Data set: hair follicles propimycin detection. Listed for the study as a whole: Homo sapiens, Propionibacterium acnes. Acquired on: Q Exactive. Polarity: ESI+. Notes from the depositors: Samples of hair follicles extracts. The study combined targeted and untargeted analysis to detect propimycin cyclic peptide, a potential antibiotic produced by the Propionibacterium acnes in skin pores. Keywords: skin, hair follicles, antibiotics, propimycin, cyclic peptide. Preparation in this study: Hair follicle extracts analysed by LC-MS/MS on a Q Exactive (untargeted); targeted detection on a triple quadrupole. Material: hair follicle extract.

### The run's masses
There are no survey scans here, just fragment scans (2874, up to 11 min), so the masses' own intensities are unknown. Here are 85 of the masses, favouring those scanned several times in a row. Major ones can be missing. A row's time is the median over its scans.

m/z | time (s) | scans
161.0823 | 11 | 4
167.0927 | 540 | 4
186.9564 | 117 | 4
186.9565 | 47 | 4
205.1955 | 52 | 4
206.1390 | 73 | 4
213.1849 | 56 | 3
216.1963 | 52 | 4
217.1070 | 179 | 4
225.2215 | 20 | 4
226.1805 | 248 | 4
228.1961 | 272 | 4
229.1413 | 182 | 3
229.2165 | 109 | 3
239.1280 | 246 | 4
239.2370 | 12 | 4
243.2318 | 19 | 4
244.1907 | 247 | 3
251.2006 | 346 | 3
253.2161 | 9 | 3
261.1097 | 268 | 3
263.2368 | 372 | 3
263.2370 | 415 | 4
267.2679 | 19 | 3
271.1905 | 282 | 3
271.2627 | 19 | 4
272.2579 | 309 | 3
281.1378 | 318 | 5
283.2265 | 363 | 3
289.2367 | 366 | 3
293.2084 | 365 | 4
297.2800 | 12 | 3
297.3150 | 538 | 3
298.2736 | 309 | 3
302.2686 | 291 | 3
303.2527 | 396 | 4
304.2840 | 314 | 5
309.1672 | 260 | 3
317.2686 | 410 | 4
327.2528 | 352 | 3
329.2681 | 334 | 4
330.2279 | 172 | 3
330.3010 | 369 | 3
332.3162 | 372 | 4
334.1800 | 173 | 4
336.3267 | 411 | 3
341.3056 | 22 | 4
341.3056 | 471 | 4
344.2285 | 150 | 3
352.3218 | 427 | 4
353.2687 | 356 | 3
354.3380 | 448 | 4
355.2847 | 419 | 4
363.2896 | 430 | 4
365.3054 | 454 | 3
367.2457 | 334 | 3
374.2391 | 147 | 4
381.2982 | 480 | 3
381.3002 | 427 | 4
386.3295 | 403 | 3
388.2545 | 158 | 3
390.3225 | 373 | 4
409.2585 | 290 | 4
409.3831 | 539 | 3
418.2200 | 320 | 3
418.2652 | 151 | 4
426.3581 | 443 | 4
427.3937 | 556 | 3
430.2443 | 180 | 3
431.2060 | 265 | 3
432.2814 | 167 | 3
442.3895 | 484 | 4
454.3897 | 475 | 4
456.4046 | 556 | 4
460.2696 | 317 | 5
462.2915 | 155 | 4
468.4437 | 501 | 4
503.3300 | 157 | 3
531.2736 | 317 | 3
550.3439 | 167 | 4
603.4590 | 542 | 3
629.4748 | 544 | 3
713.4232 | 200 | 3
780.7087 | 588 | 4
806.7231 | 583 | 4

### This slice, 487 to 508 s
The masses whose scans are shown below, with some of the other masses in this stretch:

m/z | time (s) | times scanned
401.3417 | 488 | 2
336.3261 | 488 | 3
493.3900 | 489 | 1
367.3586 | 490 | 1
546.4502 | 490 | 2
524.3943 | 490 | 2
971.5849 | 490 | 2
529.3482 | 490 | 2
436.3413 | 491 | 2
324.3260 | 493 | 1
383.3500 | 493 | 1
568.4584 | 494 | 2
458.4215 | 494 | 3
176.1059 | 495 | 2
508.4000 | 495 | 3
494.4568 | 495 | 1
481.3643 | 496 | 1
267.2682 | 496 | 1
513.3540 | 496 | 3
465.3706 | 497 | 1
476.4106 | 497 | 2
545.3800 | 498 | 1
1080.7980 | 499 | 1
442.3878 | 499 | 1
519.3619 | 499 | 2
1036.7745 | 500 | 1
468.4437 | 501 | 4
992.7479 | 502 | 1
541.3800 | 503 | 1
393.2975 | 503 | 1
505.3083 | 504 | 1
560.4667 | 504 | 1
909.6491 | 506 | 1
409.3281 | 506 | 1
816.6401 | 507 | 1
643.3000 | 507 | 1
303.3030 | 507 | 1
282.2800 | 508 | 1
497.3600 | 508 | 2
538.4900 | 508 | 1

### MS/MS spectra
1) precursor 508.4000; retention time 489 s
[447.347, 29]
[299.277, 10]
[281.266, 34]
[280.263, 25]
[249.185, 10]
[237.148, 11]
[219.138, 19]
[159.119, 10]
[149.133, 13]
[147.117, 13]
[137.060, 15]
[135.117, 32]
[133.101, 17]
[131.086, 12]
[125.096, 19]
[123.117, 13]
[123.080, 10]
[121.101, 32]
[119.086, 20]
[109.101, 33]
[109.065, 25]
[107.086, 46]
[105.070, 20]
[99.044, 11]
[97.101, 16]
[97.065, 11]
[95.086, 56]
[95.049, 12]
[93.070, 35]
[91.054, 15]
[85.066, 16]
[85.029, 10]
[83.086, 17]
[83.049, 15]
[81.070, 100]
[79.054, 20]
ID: The ion is C30H54NO5+. Estimated probability 0.99.
Assigned peaks: m/z 447.347 C28H47O4+ loss of C2H7NO | m/z 280.263 C18H34NO+ | m/z 249.185 C16H25O2+ | m/z 237.148 C14H21O3+ | m/z 219.138 C14H19O2+ | m/z 147.117 C11H15+ | m/z 137.060 C8H9O2+ | m/z 133.101 C10H13+ | m/z 131.086 C10H11+ | m/z 125.096 C8H13O+ | m/z 123.080 C8H11O+ | m/z 119.086 C9H11+ | m/z 109.101 C8H13+ | m/z 109.065 C7H9O+ | m/z 107.086 C8H11+ | m/z 105.070 C8H9+ | m/z 99.044 C5H7O2+ | m/z 97.101 C7H13+ | m/z 97.065 C6H9O+ | m/z 95.086 C7H11+ | m/z 95.049 C6H7O+ | m/z 93.070 C7H9+ | m/z 91.054 C7H7+ | m/z 85.066 C5H9O+ | m/z 85.029 C4H5O2+ | m/z 83.086 C6H11+ | m/z 83.049 C5H7O+ | m/z 81.070 C6H9+ | m/z 79.054 C6H7+

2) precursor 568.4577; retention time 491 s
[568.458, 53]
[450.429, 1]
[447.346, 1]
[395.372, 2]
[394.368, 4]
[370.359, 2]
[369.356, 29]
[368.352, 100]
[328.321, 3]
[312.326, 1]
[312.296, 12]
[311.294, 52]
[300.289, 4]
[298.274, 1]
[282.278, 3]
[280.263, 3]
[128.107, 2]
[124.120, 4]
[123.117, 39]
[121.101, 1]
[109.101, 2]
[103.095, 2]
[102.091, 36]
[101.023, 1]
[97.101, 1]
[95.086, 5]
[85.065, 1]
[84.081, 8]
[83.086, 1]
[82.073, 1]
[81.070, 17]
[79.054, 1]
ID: C33H62NO6+; most likely C33H61NO6 as [M+H]+. No structure assigned. Estimated probability 0.95.
Assigned peaks: m/z 568.458 C33H62NO6+ (precursor) | m/z 394.368 C25H48NO2+ loss of C8H14O4 | m/z 368.352 C23H46NO2+ | m/z 311.294 C20H39O2+ | m/z 102.091 C5H12NO+ | m/z 95.086 C7H11+ | m/z 84.081 C5H10N+ | m/z 81.070 C6H9+
Possible structures for C33H61NO6 [M+H]+ (probability): CCCCCCCCCCCCCCCCCC(=O)OCCN1C(C)(C)CC(OC(=O)CCC(=O)O)CC1(C)C (in silico), p=22% | something else, p=78%

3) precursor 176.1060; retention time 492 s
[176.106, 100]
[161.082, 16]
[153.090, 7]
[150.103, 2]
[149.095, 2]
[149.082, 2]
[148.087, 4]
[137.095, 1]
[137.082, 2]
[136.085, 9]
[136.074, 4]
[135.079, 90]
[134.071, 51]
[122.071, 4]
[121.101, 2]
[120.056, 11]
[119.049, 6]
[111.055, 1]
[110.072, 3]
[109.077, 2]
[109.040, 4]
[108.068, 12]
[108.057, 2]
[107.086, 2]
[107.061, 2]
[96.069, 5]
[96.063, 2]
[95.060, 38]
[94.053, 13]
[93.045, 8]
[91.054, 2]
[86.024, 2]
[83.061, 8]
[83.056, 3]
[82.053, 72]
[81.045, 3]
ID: Ion formula probably C11H14NO+. The call may need more than this one scan.

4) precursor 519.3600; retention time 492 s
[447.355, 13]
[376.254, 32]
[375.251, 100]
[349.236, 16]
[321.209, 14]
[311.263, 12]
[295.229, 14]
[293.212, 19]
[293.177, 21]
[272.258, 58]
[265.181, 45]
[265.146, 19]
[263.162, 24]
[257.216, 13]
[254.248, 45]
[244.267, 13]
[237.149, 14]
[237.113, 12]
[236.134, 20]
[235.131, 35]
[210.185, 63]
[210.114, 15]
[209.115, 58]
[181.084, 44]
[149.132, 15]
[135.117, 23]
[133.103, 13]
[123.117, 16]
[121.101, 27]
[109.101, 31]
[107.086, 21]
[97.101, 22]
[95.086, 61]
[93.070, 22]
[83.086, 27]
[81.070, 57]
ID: Small ions: 109.101 C8H13+, 107.086 C8H11+, 97.101 C7H13+, 95.086 C7H11+, 93.070 C7H9+, 83.086 C6H11+, 81.070 C6H9+.

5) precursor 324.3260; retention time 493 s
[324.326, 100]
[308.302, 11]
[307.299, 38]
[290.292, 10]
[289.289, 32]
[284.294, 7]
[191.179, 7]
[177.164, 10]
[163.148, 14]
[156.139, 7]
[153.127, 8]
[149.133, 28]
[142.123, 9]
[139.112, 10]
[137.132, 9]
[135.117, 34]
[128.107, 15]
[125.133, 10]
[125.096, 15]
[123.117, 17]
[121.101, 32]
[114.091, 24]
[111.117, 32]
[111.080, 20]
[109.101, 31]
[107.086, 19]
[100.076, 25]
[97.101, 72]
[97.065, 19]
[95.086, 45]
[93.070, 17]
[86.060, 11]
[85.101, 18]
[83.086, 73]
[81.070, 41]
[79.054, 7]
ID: The ion is C21H42NO+. Estimated probability 1.00.
Assigned peaks: m/z 324.326 C21H42NO+ (precursor) | m/z 307.299 C21H39O+ loss of NH3 | m/z 289.289 C21H37+ loss of H2O + NH3 | m/z 284.294 C18H38NO+ loss of C3H4 | m/z 177.164 C13H21+ | m/z 163.148 C12H19+ | m/z 156.139 C9H18NO+ loss of C12H24 | m/z 153.127 C10H17O+ loss of C11H25N | m/z 142.123 C8H16NO+ loss of C13H26 | m/z 139.112 C9H15O+ loss of C12H27N | m/z 137.132 C10H17+ loss of C11H25NO | m/z 128.107 C7H14NO+ loss of C14H28 | m/z 125.133 C9H17+ loss of C12H25NO | m/z 125.096 C8H13O+ loss of C13H29N | m/z 114.091 C6H12NO+ | m/z 111.117 C8H15+ | m/z 111.080 C7H11O+ | m/z 109.101 C8H13+ | m/z 107.086 C8H11+ | m/z 100.076 C5H10NO+ | m/z 97.101 C7H13+ | m/z 97.065 C6H9O+ | m/z 95.086 C7H11+ | m/z 93.070 C7H9+ | m/z 86.060 C4H8NO+ | m/z 85.101 C6H13+ | m/z 83.086 C6H11+ | m/z 81.070 C6H9+ | m/z 79.054 C6H7+

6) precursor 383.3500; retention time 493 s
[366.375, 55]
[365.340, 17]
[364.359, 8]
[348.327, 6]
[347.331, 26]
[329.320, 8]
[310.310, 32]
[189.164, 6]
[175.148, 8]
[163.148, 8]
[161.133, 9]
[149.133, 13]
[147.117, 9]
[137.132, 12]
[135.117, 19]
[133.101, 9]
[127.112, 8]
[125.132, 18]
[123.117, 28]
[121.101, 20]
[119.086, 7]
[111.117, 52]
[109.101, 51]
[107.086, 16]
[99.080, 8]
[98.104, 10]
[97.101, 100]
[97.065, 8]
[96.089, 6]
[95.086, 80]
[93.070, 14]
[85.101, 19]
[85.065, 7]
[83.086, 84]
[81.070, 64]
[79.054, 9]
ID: C24H47O3+; most likely C24H46O3 as [M+H]+. No structure assigned. Estimated probability 0.76.
Assigned peaks: m/z 365.340 C24H45O2+ loss of H2O | m/z 347.331 C24H43O+ loss of 2 H2O | m/z 329.320 C24H41+ loss of 3 H2O | m/z 189.164 C14H21+ | m/z 175.148 C13H19+ | m/z 163.148 C12H19+ | m/z 161.133 C12H17+ | m/z 147.117 C11H15+ | m/z 137.132 C10H17+ | m/z 133.101 C10H13+ | m/z 127.112 C8H15O+ | m/z 125.132 C9H17+ | m/z 119.086 C9H11+ | m/z 111.117 C8H15+ | m/z 109.101 C8H13+ | m/z 107.086 C8H11+ | m/z 99.080 C6H11O+ | m/z 97.101 C7H13+ | m/z 97.065 C6H9O+ | m/z 95.086 C7H11+ | m/z 93.070 C7H9+ | m/z 85.101 C6H13+ | m/z 85.065 C5H9O+ | m/z 83.086 C6H11+ | m/z 81.070 C6H9+ | m/z 79.054 C6H7+

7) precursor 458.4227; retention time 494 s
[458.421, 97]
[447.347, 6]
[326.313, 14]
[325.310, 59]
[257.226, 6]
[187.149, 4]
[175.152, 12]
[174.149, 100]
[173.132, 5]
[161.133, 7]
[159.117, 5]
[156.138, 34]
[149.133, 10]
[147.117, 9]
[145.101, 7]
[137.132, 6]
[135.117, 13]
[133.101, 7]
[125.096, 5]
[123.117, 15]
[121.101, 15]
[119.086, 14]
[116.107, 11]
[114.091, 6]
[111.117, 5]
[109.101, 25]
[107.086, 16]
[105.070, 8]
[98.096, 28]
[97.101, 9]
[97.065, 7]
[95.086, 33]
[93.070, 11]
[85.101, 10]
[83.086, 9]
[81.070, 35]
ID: Ion formula probably C27H56NO4+. Estimated probability 0.70.
Assigned peaks: m/z 458.421 C27H56NO4+ (precursor) | m/z 325.310 C21H41O2+ loss of C6H15NO2 | m/z 187.149 C14H19+ | m/z 174.149 C9H20NO2+ | m/z 173.132 C13H17+ | m/z 161.133 C12H17+ | m/z 159.117 C12H15+ | m/z 156.138 C9H18NO+ | m/z 147.117 C11H15+ | m/z 145.101 C11H13+ | m/z 137.132 C10H17+ | m/z 133.101 C10H13+ | m/z 125.096 C8H13O+ | m/z 119.086 C9H11+ | m/z 116.107 C6H14NO+ | m/z 114.091 C6H12NO+ | m/z 111.117 C8H15+ | m/z 109.101 C8H13+ | m/z 107.086 C8H11+ | m/z 105.070 C8H9+ | m/z 98.096 C6H12N+ | m/z 97.101 C7H13+ | m/z 97.065 C6H9O+ | m/z 95.086 C7H11+ | m/z 93.070 C7H9+ | m/z 85.101 C6H13+ | m/z 83.086 C6H11+ | m/z 81.070 C6H9+

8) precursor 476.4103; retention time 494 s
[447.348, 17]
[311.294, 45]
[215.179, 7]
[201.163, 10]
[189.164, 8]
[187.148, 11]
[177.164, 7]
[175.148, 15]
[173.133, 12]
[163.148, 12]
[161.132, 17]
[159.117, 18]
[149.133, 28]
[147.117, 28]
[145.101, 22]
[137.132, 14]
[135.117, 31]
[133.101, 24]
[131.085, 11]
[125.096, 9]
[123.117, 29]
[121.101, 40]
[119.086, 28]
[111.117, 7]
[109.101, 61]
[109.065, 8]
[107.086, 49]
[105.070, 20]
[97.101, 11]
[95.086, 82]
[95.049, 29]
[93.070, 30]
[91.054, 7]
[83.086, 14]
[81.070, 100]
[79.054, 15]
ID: C30H54NO3+; most likely C30H50O3 as [M+NH4]+. No structure assigned. Estimated probability 0.90.
Assigned peaks: m/z 311.294 C20H39O2+ loss of C10H15NO | m/z 215.179 C16H23+ | m/z 201.163 C15H21+ | m/z 189.164 C14H21+ | m/z 187.148 C14H19+ | m/z 177.164 C13H21+ | m/z 175.148 C13H19+ | m/z 173.133 C13H17+ | m/z 163.148 C12H19+ | m/z 161.132 C12H17+ | m/z 159.117 C12H15+ | m/z 147.117 C11H15+ | m/z 145.101 C11H13+ | m/z 137.132 C10H17+ | m/z 133.101 C10H13+ | m/z 131.085 C10H11+ | m/z 125.096 C8H13O+ | m/z 119.086 C9H11+ | m/z 111.117 C8H15+ | m/z 109.101 C8H13+ | m/z 109.065 C7H9O+ | m/z 107.086 C8H11+ | m/z 105.070 C8H9+ | m/z 97.101 C7H13+ | m/z 95.086 C7H11+ | m/z 95.049 C6H7O+ | m/z 93.070 C7H9+ | m/z 91.054 C7H7+ | m/z 83.086 C6H11+ | m/z 81.070 C6H9+ | m/z 79.054 C6H7+

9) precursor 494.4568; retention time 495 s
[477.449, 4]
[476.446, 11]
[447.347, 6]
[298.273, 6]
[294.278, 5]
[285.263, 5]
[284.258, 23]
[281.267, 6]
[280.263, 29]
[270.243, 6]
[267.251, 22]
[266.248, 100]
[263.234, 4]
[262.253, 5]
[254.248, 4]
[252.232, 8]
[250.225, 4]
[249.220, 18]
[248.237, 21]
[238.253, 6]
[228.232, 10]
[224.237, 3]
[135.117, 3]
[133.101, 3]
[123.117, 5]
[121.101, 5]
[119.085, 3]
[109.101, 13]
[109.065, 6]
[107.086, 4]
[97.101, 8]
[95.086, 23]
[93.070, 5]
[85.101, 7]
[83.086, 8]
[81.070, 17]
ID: C31H60NO3+; most likely C31H61NO4 as [M+H-H2O]+. No structure assigned. Estimated probability 0.77.
Assigned peaks: m/z 476.446 C31H58NO2+ loss of H2O | m/z 298.273 C18H36NO2+ loss of C13H24O | m/z 294.278 C19H36NO+ | m/z 284.258 C17H34NO2+ | m/z 280.263 C18H34NO+ | m/z 270.243 C16H32NO2+ | m/z 266.248 C17H32NO+ | m/z 262.253 C18H32N+ | m/z 254.248 C16H32NO+ | m/z 252.232 C16H30NO+ | m/z 249.220 C17H29O+ | m/z 248.237 C17H30N+ | m/z 238.253 C16H32N+ | m/z 228.232 C14H30NO+ | m/z 109.101 C8H13+ | m/z 109.065 C7H9O+ | m/z 97.101 C7H13+ | m/z 95.086 C7H11+ | m/z 93.070 C7H9+ | m/z 85.101 C6H13+ | m/z 83.086 C6H11+ | m/z 81.070 C6H9+

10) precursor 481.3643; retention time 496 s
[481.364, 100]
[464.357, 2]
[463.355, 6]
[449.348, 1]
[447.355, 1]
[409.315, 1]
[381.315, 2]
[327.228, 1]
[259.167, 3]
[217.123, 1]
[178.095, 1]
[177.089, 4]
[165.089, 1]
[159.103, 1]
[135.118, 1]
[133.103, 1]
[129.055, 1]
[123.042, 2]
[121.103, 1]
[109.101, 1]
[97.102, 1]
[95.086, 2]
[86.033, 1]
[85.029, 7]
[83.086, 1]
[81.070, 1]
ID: Elutes with scan 8, and the two masses fit one molecule, C30H50O3, as [M+NH4]+ there and [M+Na]+ here. So this ion is probably C30H50NaO3+.
Assigned peaks: m/z 481.364 C30H50NaO3+ (precursor) | m/z 463.355 C30H48NaO2+ loss of H2O | m/z 327.228 C20H32NaO2+ loss of C10H18O | m/z 259.167 C15H24NaO2+ | m/z 217.123 C14H17O2+ | m/z 177.089 C9H14NaO2+ | m/z 165.089 C8H14NaO2+ | m/z 129.055 C6H9O3+ | m/z 123.042 C5H8NaO2+ | m/z 109.101 C8H13+ | m/z 97.102 C7H13+ | m/z 95.086 C7H11+ | m/z 85.029 C4H5O2+ | m/z 83.086 C6H11+ | m/z 81.070 C6H9+

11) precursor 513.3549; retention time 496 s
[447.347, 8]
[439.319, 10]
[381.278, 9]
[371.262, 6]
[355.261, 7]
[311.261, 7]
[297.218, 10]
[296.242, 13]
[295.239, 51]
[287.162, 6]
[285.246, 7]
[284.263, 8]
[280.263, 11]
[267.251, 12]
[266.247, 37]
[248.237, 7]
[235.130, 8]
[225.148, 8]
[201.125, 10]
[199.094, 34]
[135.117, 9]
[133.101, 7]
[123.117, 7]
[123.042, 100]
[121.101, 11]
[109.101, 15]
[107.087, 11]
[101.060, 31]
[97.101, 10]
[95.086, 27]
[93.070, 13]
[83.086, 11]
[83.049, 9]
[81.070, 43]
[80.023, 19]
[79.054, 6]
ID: C30H50NaO5+; most likely C30H50O5 as [M+Na]+. No structure assigned. Estimated probability 0.74.
Assigned peaks: m/z 381.278 C24H38NaO2+ loss of C6H12O3 | m/z 355.261 C22H36NaO2+ loss of C8H14O3 | m/z 297.218 C19H30NaO+ | m/z 287.162 C16H24NaO3+ | m/z 235.130 C12H20NaO3+ | m/z 225.148 C13H21O3+ | m/z 201.125 C12H18NaO+ | m/z 199.094 C8H16NaO4+ | m/z 133.101 C10H13+ | m/z 123.042 C5H8NaO2+ | m/z 109.101 C8H13+ | m/z 101.060 C5H9O2+ | m/z 97.101 C7H13+ | m/z 95.086 C7H11+ | m/z 93.070 C7H9+ | m/z 83.086 C6H11+ | m/z 83.049 C5H7O+ | m/z 81.070 C6H9+ | m/z 79.054 C6H7+

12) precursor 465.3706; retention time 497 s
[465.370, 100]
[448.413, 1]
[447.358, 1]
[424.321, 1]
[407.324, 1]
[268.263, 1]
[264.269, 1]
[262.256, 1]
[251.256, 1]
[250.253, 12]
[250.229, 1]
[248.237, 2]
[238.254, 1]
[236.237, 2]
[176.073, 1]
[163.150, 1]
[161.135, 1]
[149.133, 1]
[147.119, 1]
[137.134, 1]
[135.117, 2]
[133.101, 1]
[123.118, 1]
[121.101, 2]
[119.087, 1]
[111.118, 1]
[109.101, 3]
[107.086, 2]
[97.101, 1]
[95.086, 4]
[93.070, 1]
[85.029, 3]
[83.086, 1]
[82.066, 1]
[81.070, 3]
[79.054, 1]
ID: Tentative formulas, best first: C27H49N2O4+, score 0.74. Top candidate: [M+H]+ of C27H48N2O4. If C27H49N2O4+: fragment formulas: 447.358 C27H47N2O3+, 268.263 C17H34NO+, 264.269 C18H34N+, 250.253 C17H32N+, 248.237 C17H30N+, 238.254 C16H32N+, 236.237 C16H30N+, 133.101 C10H13+, 109.101 C8H13+, 107.086 C8H11+, 97.101 C7H13+, 95.086 C7H11+, 93.070 C7H9+, 85.029 C4H5O2+, 83.086 C6H11+, 82.066 C5H8N+, 81.070 C6H9+, 79.054 C6H7+.

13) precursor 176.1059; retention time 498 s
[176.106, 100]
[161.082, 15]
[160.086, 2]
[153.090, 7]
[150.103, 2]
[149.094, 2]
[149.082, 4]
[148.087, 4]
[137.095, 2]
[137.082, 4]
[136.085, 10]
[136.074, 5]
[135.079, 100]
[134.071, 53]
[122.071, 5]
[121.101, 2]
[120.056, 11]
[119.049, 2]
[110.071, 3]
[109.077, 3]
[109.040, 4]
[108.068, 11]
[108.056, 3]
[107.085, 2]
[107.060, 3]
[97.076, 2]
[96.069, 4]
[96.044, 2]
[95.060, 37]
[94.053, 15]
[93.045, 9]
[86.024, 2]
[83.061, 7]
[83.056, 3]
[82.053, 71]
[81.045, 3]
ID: Ion formula probably C11H14NO+. The call may need more than this one scan.

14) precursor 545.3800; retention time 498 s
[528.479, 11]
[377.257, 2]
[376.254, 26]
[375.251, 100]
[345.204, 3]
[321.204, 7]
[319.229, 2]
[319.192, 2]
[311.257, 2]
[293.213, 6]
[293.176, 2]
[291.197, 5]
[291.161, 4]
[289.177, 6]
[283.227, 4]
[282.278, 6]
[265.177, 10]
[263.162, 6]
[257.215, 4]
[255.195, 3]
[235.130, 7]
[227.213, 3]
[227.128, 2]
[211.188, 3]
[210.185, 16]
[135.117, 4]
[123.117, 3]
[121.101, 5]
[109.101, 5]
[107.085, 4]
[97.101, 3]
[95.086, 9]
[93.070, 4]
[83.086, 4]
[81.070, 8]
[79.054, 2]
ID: Tentative formulas, best first: C28H53N2O8+, score 0.25. Small ions: 109.101 C8H13+, 95.086 C7H11+, 81.070 C6H9+.

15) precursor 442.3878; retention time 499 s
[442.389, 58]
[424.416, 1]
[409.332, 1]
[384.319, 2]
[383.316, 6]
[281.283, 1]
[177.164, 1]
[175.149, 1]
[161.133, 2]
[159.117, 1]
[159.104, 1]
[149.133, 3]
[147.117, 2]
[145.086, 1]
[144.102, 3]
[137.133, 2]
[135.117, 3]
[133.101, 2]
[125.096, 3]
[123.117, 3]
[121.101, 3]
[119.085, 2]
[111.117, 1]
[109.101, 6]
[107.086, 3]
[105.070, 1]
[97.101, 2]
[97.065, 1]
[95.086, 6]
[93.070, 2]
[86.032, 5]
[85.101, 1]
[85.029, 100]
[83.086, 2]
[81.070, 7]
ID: Level 3: CAR 19:0 | C26H51NO4 | [M+H]+.
Assigned peaks: m/z 442.389 C26H52NO4+ (precursor) | m/z 383.316 C23H43O4+ loss of C3H9N | m/z 109.101 C8H13+ | m/z 95.086 C7H11+ | m/z 85.029 C4H5O2+ | m/z 81.070 C6H9+

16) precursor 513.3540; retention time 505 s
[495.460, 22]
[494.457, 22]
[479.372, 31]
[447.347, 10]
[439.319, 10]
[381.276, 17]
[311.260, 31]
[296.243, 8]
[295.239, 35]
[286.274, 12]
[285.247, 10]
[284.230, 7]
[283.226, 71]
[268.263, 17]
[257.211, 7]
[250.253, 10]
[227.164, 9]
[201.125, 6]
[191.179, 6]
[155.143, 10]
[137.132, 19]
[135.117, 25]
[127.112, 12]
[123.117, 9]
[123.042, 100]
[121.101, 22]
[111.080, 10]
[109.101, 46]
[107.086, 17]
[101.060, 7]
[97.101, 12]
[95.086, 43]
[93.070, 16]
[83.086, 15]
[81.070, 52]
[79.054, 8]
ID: C30H50NaO5+; most likely C30H50O5 as [M+Na]+. No structure assigned. Estimated probability 0.73.
Assigned peaks: m/z 381.276 C24H38NaO2+ loss of C6H12O3 | m/z 283.226 C17H31O3+ | m/z 257.211 C15H29O3+ | m/z 227.164 C13H23O3+ | m/z 201.125 C12H18NaO+ | m/z 191.179 C14H23+ | m/z 155.143 C10H19O+ | m/z 137.132 C10H17+ | m/z 127.112 C8H15O+ | m/z 123.042 C5H8NaO2+ | m/z 111.080 C7H11O+ | m/z 109.101 C8H13+ | m/z 107.086 C8H11+ | m/z 101.060 C5H9O2+ | m/z 97.101 C7H13+ | m/z 95.086 C7H11+ | m/z 93.070 C7H9+ | m/z 83.086 C6H11+ | m/z 81.070 C6H9+ | m/z 79.054 C6H7+

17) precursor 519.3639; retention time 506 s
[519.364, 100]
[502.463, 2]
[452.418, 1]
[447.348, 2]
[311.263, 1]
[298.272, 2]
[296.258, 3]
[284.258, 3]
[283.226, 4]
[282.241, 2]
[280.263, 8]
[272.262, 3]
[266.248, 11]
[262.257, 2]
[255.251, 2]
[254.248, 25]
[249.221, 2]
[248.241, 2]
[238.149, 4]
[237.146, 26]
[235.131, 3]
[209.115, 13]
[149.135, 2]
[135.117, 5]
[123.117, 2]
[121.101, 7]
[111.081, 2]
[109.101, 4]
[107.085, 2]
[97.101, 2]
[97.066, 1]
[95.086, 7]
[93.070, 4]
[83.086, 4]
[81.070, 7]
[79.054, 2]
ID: Small ions: 111.081 C7H11O+, 109.101 C8H13+, 107.085 C8H11+, 97.101 C7H13+, 97.066 C6H9O+, 95.086 C7H11+, 93.070 C7H9+, 83.086 C6H11+, 81.070 C6H9+, 79.054 C6H7+.

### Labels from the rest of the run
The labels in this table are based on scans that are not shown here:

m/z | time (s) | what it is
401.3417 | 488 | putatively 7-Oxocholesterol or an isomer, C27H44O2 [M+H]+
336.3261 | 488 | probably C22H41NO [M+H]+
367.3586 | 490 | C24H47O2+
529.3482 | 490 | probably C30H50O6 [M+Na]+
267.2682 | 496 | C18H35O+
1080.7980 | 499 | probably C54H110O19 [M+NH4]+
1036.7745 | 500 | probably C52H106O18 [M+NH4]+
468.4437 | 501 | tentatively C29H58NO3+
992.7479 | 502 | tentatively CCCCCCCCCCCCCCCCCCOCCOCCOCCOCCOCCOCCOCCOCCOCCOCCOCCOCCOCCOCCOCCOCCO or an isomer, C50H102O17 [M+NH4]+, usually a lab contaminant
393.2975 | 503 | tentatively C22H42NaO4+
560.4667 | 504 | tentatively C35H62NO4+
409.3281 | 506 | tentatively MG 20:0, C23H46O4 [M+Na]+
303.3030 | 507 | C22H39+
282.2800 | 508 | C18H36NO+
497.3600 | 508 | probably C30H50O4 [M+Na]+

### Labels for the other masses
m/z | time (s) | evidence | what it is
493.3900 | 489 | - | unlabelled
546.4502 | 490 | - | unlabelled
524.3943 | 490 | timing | probably [M+NH4]+ of the molecule that gives 529.3482 (C30H50O6)
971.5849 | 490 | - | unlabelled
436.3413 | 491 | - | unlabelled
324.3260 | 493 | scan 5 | C21H42NO+
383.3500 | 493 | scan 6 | probably C24H46O3 [M+H]+
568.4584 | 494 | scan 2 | probably C33H61NO6 [M+H]+
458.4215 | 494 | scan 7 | tentatively C27H56NO4+
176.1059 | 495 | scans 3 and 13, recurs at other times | tentatively C11H14NO+ (perhaps background, or a peak's tail)
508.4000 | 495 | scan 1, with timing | probably [M+NH4]+ of the molecule that gives 513.3540 (C30H50O5)
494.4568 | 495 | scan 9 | probably C31H61NO4 [M+H-H2O]+
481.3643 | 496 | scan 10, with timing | probably [M+Na]+ of the molecule that gives 476.4106 (C30H50O3)
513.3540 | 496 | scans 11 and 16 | probably C30H50O5 [M+Na]+
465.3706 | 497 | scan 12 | unlabelled
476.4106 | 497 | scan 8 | probably C30H50O3 [M+NH4]+
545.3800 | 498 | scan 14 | unlabelled
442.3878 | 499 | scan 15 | CAR 19:0, C26H51NO4 [M+H]+
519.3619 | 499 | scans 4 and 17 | unlabelled
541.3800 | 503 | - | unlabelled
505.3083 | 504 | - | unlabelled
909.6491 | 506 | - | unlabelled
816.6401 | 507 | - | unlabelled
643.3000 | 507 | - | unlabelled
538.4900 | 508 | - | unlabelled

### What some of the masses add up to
- At 490 s, 2 masses probably come from one molecule, C30H50O6: 529.3482 [M+Na]+ and 524.3943 [M+NH4]+.
- At 496 s, 2 masses probably come from one molecule, C30H50O5: 513.3540 [M+Na]+ and 508.4000 [M+NH4]+.
- At 497 s, 2 masses probably come from one molecule, C30H50O3: 476.4106 [M+NH4]+ and 481.3643 [M+Na]+.